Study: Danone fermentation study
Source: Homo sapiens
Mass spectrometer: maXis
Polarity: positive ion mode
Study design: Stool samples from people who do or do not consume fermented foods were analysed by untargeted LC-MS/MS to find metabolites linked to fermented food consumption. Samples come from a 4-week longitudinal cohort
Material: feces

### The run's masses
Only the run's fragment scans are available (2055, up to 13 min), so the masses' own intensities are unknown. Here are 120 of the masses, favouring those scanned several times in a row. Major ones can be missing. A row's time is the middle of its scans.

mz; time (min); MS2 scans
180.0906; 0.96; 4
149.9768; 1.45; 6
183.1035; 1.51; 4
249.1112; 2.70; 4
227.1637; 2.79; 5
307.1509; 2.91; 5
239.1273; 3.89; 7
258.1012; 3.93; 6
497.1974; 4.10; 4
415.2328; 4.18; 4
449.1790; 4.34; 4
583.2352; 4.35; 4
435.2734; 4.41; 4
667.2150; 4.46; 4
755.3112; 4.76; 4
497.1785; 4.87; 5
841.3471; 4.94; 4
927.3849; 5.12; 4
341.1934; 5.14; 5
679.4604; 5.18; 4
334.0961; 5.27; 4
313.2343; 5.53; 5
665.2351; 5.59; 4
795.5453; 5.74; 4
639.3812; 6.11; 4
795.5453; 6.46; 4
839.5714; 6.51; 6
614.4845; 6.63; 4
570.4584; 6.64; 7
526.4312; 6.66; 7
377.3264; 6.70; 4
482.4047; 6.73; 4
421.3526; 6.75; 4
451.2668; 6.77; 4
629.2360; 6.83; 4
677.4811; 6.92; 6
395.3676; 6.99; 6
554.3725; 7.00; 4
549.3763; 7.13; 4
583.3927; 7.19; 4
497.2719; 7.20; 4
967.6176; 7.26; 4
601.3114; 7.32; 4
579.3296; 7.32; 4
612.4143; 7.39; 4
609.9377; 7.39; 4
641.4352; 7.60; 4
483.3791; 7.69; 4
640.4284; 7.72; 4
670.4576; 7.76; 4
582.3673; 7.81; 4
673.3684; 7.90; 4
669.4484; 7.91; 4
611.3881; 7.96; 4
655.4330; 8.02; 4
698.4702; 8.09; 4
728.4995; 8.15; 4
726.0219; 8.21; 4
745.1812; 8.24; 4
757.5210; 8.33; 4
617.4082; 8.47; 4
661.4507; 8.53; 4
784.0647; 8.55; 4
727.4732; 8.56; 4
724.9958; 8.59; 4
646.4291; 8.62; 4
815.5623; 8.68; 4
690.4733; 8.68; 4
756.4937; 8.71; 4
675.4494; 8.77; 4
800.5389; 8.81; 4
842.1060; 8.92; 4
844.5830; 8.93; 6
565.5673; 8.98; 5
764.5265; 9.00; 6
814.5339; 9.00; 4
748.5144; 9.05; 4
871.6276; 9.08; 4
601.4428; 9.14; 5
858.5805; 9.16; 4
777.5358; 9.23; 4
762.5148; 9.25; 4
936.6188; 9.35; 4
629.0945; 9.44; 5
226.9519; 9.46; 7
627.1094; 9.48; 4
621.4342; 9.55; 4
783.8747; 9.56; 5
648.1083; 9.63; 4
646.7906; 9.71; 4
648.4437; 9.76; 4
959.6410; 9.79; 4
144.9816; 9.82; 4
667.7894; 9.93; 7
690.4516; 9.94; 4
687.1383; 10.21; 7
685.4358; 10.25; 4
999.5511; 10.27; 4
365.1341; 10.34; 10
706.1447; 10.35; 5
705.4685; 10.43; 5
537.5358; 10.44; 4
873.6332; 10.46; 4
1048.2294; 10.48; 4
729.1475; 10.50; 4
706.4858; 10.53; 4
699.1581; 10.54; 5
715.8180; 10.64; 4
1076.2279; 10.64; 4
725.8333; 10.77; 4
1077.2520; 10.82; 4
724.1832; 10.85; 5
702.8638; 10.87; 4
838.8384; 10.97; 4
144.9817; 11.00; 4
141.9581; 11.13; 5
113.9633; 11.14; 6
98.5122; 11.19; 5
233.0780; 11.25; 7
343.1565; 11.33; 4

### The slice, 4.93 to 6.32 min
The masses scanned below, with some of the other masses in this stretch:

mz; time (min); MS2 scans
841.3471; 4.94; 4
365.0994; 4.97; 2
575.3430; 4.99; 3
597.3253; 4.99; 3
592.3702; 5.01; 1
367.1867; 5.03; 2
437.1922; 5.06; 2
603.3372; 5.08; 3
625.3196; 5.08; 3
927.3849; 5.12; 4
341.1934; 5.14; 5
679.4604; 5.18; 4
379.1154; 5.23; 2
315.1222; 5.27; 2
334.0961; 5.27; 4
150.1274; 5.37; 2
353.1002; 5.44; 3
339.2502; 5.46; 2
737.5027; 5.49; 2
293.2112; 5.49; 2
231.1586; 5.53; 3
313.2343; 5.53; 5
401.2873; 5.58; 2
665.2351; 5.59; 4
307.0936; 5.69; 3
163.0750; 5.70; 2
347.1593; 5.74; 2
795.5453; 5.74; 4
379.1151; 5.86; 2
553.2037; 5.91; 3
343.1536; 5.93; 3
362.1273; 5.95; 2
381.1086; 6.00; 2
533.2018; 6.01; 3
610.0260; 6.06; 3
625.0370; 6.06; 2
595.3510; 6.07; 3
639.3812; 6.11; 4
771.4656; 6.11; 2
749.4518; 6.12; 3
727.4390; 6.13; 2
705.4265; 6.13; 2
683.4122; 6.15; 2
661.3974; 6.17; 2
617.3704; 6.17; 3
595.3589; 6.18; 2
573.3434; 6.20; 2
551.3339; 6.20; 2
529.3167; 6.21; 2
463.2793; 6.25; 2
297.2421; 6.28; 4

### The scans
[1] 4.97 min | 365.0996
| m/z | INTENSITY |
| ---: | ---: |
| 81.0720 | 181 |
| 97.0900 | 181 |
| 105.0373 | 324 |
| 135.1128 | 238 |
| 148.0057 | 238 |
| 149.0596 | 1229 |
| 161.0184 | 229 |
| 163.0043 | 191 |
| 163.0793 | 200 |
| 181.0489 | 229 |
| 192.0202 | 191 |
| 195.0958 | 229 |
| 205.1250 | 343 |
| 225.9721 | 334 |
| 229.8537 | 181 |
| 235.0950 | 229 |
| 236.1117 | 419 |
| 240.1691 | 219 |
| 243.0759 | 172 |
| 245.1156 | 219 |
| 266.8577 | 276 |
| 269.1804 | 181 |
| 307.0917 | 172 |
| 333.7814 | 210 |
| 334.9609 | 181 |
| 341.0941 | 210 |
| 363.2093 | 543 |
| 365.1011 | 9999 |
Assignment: Best ion formula, uncertain: C19H18NaO6+.

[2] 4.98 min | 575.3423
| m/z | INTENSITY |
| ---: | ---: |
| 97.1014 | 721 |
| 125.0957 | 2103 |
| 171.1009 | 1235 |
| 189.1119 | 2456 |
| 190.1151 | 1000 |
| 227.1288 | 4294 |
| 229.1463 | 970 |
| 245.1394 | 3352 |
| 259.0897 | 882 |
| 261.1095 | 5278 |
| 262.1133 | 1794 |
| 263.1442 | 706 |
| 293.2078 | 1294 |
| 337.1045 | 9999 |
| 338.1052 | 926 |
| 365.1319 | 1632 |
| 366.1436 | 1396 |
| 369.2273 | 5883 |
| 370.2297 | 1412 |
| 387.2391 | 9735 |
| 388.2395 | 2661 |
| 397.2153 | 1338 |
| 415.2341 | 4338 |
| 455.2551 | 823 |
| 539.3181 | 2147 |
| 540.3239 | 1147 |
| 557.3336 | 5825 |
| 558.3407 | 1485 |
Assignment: Best ion formula, uncertain: C29H51O11+.
Peak assignments:
m/z 97.1014 C7H13+
m/z 125.0957 C8H13O+
m/z 171.1009 C9H15O3+
m/z 189.1119 C9H17O4+
m/z 245.1394 C12H21O5+
m/z 263.1442 C19H19O+
m/z 369.2273 C20H33O6+
m/z 387.2391 C20H35O7+
m/z 415.2341 C21H35O8+
m/z 539.3181 C29H47O9+
m/z 557.3336 C29H49O10+
m/z 558.3407 C29H50O10+•

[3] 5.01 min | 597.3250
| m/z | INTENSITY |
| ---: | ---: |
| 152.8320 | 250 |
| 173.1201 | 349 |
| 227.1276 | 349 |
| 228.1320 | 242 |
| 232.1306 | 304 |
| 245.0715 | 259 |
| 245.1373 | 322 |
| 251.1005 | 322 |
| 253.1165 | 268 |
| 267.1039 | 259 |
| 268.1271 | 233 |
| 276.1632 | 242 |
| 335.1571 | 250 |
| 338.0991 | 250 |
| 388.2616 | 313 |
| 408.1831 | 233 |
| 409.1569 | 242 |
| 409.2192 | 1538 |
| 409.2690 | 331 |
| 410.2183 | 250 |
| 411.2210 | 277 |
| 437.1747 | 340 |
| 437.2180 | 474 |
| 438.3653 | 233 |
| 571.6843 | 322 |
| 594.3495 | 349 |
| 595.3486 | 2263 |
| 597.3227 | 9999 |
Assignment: The ion is C29H50NaO11+. This scan alone may not settle the call.

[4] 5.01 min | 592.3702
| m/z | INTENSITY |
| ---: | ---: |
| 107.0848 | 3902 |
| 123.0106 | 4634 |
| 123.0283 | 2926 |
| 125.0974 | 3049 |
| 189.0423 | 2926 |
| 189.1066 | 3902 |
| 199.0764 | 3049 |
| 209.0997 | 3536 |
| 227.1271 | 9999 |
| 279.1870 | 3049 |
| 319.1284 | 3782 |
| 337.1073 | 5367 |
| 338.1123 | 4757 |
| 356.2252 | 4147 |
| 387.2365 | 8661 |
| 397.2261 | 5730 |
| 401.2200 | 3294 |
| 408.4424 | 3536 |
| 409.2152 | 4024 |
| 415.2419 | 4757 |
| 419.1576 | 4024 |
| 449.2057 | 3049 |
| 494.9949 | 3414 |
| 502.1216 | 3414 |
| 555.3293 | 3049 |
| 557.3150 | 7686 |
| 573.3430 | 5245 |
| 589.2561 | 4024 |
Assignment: The ion is C29H54NO11+. This scan alone may not settle the call.

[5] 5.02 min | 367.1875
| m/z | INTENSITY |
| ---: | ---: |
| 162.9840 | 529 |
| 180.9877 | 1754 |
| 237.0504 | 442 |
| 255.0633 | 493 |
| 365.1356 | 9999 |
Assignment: Best ion formula, uncertain: C16H32O7P+. This scan alone may not settle the call. Some main peaks are unassigned, so the spectrum may be mixed.

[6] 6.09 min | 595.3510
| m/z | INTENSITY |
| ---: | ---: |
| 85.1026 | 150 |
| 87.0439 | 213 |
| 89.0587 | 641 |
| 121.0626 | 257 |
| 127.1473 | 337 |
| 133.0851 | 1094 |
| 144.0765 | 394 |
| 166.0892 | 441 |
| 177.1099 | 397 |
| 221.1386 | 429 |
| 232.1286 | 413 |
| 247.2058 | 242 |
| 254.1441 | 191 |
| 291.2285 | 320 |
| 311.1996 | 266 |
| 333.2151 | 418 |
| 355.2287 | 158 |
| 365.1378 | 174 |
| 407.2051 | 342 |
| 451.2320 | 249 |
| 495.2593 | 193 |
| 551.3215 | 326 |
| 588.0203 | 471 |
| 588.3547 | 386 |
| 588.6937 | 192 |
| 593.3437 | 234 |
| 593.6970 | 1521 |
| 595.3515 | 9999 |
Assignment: Small ions: 144.0765 C5H10N3O2+, 127.1473 C9H19+, 89.0587 C4H9O2+, 87.0439 C4H7O2+. Often a marker: 89.0587 (polyethylene glycol unit); isomers are possible. Formula: undetermined. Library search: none.

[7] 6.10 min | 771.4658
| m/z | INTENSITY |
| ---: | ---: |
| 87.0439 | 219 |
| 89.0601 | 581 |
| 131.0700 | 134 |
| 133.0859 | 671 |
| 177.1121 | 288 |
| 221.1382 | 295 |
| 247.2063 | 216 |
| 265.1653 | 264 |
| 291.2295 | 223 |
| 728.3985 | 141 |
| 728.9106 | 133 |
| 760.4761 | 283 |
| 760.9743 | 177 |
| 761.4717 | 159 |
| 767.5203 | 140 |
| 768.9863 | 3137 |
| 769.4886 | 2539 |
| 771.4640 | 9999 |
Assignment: Small ions: 133.0859 C6H13O3+, 89.0601 C4H9O2+, 87.0439 C4H7O2+. Often a marker: 133.0859 (polyethylene glycol unit), 89.0601 (polyethylene glycol unit); isomers are possible. Formula: undetermined. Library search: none.

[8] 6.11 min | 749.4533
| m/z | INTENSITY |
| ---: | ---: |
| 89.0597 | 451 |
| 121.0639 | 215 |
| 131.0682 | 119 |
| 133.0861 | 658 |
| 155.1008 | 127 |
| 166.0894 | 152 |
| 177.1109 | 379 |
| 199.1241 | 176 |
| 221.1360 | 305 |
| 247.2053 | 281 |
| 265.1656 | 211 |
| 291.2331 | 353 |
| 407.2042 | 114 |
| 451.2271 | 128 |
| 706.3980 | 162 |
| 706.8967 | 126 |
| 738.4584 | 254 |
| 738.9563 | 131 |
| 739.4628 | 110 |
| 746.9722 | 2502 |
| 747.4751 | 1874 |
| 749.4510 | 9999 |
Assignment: Small ions: 133.0861 C6H13O3+, 89.0597 C4H9O2+. Often a marker: 133.0861 (polyethylene glycol unit), 89.0597 (polyethylene glycol unit); isomers are possible. Formula: undetermined. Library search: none.

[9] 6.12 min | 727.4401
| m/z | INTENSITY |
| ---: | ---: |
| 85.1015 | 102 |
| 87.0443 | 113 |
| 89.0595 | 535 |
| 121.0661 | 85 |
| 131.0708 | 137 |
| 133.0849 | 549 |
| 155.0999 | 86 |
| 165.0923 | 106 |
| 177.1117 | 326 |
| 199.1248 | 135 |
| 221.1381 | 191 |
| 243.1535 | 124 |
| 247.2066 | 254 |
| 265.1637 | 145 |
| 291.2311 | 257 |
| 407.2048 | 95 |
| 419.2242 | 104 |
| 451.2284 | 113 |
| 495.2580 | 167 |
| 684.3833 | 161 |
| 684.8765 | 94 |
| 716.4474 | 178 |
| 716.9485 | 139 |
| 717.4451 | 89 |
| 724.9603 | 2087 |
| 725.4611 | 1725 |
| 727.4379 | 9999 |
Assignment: Small ions: 131.0708 C6H11O3+, 89.0595 C4H9O2+, 87.0443 C4H7O2+. Often a marker: 89.0595 (polyethylene glycol unit); isomers are possible. Formula: undetermined. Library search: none.

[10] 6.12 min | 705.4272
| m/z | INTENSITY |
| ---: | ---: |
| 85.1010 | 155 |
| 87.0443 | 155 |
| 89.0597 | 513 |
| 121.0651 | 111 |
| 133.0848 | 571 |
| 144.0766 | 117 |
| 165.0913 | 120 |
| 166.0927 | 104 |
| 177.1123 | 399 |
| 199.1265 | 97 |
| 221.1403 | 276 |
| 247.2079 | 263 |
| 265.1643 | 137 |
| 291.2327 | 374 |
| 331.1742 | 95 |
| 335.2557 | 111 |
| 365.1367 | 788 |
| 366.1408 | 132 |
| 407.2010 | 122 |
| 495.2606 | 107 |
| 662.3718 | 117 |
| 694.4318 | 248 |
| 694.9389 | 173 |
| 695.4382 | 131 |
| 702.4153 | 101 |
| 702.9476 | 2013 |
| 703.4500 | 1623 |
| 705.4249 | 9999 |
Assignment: Small ions: 121.0651 C8H9O+, 89.0597 C4H9O2+, 87.0443 C4H7O2+, 85.1010 C6H13+. Often a marker: 89.0597 (polyethylene glycol unit); isomers are possible. Formula: undetermined. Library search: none.

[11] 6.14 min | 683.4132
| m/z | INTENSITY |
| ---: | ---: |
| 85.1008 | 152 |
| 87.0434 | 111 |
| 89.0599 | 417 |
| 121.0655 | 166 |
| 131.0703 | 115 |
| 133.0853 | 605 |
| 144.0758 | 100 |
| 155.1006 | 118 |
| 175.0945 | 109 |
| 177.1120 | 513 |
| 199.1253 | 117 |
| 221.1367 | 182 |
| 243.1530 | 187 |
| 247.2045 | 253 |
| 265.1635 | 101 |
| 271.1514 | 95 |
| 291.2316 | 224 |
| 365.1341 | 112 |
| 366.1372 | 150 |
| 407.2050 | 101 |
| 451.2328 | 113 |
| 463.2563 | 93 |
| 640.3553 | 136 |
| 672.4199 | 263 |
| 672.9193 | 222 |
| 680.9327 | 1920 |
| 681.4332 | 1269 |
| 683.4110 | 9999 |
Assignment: Small ions: 144.0758 C5H10N3O2+, 131.0703 C6H11O3+, 121.0655 C8H9O+, 89.0599 C4H9O2+, 87.0434 C4H7O2+, 85.1008 C6H13+. Often a marker: 89.0599 (polyethylene glycol unit); isomers are possible. Formula: undetermined. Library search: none.

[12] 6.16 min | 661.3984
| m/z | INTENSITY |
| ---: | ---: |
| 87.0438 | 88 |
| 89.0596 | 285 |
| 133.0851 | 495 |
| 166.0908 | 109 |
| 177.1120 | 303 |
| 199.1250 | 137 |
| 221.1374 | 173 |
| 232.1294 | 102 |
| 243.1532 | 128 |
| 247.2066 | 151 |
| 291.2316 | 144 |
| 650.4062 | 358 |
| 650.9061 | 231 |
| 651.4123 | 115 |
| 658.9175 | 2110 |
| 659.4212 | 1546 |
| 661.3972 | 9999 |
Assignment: Best ion formula, uncertain: C30H61O15+.

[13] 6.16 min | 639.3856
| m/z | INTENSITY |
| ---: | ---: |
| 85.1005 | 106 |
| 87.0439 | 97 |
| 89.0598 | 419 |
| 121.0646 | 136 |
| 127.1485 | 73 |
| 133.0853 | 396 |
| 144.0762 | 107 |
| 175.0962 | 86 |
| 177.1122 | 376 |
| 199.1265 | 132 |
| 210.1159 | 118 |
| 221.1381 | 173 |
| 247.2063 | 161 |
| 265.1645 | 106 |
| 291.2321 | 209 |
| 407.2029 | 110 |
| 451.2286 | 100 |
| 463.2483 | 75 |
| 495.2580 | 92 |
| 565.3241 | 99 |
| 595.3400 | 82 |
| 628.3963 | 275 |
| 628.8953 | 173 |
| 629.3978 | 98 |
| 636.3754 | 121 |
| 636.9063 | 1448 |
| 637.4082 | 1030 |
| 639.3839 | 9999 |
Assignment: Small ions: 144.0762 C5H10N3O2+, 127.1485 C9H19+, 89.0598 C4H9O2+, 87.0439 C4H7O2+, 85.1005 C6H13+. Often a marker: 89.0598 (polyethylene glycol unit); isomers are possible. Formula: undetermined. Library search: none.

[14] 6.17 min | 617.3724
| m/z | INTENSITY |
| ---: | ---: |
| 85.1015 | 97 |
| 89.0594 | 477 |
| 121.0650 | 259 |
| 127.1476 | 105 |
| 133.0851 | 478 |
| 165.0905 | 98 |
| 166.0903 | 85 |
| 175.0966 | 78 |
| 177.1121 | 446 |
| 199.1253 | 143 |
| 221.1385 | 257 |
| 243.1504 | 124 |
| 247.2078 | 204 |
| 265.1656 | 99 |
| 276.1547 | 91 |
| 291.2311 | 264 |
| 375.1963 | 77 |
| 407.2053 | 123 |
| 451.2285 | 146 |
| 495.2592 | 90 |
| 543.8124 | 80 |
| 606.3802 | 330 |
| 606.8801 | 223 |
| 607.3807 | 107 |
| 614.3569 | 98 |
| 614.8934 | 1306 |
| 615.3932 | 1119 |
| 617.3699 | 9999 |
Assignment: Small ions: 127.1476 C9H19+, 121.0650 C8H9O+, 89.0594 C4H9O2+, 85.1015 C6H13+. Often a marker: 89.0594 (polyethylene glycol unit); isomers are possible. Formula: undetermined. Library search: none.

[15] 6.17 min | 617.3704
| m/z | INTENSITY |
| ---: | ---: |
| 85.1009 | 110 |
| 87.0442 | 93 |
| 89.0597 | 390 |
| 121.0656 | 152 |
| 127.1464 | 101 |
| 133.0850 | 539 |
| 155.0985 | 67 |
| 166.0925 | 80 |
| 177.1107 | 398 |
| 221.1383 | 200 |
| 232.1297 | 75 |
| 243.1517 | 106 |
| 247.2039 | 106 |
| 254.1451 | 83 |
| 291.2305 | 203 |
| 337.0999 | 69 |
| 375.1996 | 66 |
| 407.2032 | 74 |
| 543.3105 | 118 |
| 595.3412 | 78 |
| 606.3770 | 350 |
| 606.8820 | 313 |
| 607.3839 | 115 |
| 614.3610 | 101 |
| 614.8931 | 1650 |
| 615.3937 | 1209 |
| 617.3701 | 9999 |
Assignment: Small ions: 121.0656 C8H9O+, 89.0597 C4H9O2+, 87.0442 C4H7O2+, 85.1009 C6H13+. Often a marker: 89.0597 (polyethylene glycol unit); isomers are possible. Formula: undetermined. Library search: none.

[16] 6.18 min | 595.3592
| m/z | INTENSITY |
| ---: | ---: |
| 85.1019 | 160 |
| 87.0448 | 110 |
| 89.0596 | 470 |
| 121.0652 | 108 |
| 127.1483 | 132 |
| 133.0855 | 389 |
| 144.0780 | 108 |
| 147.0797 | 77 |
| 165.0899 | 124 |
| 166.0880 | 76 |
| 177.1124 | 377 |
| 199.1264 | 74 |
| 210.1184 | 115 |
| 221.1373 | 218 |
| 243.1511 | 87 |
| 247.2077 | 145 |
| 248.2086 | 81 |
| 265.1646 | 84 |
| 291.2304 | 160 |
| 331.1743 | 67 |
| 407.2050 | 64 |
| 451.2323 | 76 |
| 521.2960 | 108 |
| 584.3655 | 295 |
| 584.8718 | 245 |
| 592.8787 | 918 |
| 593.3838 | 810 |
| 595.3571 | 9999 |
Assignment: Small ions: 127.1483 C9H19+, 121.0652 C8H9O+, 89.0596 C4H9O2+, 87.0448 C4H7O2+, 85.1019 C6H13+. Often a marker: 89.0596 (polyethylene glycol unit); isomers are possible. Formula: undetermined. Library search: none.

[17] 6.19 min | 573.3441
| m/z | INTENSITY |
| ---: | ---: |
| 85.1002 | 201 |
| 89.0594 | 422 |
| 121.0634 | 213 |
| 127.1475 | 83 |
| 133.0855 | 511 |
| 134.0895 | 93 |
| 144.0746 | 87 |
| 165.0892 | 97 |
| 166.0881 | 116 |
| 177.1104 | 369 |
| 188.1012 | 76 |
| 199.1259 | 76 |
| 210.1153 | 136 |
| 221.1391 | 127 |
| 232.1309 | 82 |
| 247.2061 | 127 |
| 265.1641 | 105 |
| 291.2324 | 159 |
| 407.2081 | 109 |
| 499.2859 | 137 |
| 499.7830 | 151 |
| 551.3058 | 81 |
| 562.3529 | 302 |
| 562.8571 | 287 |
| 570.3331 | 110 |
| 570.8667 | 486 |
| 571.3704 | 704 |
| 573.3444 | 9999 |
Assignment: Small ions: 127.1475 C9H19+, 89.0594 C4H9O2+, 85.1002 C6H13+. Often a marker: 89.0594 (polyethylene glycol unit); isomers are possible. Formula: undetermined. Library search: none.

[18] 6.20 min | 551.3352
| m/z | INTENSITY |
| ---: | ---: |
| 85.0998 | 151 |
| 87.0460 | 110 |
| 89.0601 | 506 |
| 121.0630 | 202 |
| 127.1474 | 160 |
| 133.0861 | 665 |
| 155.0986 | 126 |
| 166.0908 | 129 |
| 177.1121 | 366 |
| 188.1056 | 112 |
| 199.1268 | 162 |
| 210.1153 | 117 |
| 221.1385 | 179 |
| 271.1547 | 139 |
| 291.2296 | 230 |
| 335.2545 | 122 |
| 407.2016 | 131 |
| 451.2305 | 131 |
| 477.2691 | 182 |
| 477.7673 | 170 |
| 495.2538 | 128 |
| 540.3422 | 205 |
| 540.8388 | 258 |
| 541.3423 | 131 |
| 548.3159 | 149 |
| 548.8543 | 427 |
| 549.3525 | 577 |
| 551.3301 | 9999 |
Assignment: Small ions: 133.0861 C6H13O3+, 127.1474 C9H19+, 89.0601 C4H9O2+. Often a marker: 133.0861 (polyethylene glycol unit), 89.0601 (polyethylene glycol unit); isomers are possible. Formula: undetermined. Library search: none.

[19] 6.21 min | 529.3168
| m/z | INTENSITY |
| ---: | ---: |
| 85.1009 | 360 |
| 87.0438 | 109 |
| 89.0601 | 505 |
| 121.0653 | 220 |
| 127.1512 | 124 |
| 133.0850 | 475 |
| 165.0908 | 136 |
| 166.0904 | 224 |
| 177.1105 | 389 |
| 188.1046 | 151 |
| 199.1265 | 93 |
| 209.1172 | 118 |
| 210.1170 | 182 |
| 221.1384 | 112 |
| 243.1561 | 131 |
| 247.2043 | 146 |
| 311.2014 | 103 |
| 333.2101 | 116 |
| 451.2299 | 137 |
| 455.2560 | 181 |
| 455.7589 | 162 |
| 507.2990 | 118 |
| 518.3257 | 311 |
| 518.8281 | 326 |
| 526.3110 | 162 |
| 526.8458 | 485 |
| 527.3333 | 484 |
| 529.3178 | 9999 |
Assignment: Best ion formula, uncertain: C31H45O7+. This scan alone may not settle the call.

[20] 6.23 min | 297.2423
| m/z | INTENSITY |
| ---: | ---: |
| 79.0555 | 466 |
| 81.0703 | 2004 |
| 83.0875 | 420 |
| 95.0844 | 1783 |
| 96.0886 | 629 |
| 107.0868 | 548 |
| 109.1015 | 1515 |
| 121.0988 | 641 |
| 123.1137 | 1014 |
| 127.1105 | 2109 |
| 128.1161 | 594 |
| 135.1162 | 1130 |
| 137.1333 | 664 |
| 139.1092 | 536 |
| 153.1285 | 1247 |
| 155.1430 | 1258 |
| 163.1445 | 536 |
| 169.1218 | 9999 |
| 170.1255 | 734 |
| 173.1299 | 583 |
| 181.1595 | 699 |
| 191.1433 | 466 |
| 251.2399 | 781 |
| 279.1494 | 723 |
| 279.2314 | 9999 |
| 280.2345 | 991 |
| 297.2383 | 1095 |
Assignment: The ion is C18H33O3+. This scan alone may not settle the call.
Peak assignments:
m/z 81.0703 C6H9+
m/z 95.0844 C7H11+
m/z 109.1015 C8H13+
m/z 135.1162 C10H15+
m/z 155.1430 C10H19O+
m/z 169.1218 C10H17O2+
m/z 181.1595 C12H21O+
m/z 279.2314 C18H31O2+

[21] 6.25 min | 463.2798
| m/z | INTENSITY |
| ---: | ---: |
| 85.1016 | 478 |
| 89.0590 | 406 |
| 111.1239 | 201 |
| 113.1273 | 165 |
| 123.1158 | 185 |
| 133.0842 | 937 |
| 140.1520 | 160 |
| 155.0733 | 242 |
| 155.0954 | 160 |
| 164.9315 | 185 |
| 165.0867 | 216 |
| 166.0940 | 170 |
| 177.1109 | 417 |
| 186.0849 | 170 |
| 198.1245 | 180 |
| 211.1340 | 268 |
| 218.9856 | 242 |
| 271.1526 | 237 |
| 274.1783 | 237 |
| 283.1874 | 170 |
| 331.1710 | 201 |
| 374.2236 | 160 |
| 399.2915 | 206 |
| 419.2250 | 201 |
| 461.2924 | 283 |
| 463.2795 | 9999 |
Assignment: Small ions: 123.1158 C9H15+, 89.0590 C4H9O2+, 85.1016 C6H13+. Often a marker: 89.0590 (polyethylene glycol unit); isomers are possible. Formula: undetermined. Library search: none.

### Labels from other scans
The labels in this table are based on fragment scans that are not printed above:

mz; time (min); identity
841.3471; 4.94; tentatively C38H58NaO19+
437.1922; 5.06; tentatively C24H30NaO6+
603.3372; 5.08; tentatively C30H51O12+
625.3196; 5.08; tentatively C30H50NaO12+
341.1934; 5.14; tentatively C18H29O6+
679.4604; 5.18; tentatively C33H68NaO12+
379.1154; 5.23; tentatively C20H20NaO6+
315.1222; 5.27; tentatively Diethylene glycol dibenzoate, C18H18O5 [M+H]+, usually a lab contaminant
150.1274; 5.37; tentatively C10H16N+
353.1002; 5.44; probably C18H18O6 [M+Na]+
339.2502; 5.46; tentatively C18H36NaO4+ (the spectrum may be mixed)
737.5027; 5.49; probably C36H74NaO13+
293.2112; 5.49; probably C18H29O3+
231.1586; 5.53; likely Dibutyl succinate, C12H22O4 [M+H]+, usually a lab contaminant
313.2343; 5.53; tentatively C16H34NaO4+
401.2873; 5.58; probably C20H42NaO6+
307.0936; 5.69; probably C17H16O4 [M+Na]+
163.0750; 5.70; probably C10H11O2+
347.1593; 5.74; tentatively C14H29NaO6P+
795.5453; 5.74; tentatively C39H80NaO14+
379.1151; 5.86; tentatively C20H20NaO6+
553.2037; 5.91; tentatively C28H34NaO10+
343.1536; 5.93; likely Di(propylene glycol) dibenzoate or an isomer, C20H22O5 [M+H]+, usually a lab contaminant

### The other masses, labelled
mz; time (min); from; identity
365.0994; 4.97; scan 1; tentatively C19H18NaO6+
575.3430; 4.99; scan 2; tentatively C29H51O11+
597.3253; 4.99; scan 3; probably C29H50NaO11+
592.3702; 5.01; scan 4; probably C29H54NO11+
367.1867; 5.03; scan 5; tentatively C16H32O7P+ (the spectrum may be mixed)
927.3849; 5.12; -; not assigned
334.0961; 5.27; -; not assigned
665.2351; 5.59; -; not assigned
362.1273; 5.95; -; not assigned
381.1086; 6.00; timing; probably [M+K]+ of the molecule that gives 343.1536 (likely Di(propylene glycol) dibenzoate or an isomer), usually a lab contaminant
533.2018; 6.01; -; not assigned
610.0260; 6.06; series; probably an ethoxylated polymer, one of a series with steps of C2H4O
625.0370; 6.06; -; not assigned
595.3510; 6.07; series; probably an ethoxylated polymer, one of a series with steps of C2H4O
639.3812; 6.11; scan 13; not assigned
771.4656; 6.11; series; probably an ethoxylated polymer, one of a series with steps of C2H4O
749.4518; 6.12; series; probably an ethoxylated polymer, one of a series with steps of C2H4O
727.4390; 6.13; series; probably an ethoxylated polymer, one of a series with steps of C2H4O
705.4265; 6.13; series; probably an ethoxylated polymer, one of a series with steps of C2H4O
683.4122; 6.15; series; probably an ethoxylated polymer, one of a series with steps of C2H4O
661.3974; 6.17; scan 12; tentatively C30H61O15+, in a PEG-type series, so probably a contaminant
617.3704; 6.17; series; probably an ethoxylated polymer, one of a series with steps of C2H4O
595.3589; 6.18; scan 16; not assigned
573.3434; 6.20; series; probably an ethoxylated polymer, one of a series with steps of C2H4O
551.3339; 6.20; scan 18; not assigned
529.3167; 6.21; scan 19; tentatively C31H45O7+, in a PEG-type series, so probably a contaminant
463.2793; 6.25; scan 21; not assigned
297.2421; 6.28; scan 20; probably C18H33O3+

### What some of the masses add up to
- At 5.93 min, 2 masses probably come from one molecule, likely Di(propylene glycol) dibenzoate or an isomer (C20H22O5), usually a lab contaminant: 343.1536 [M+H]+ and 381.1086 [M+K]+.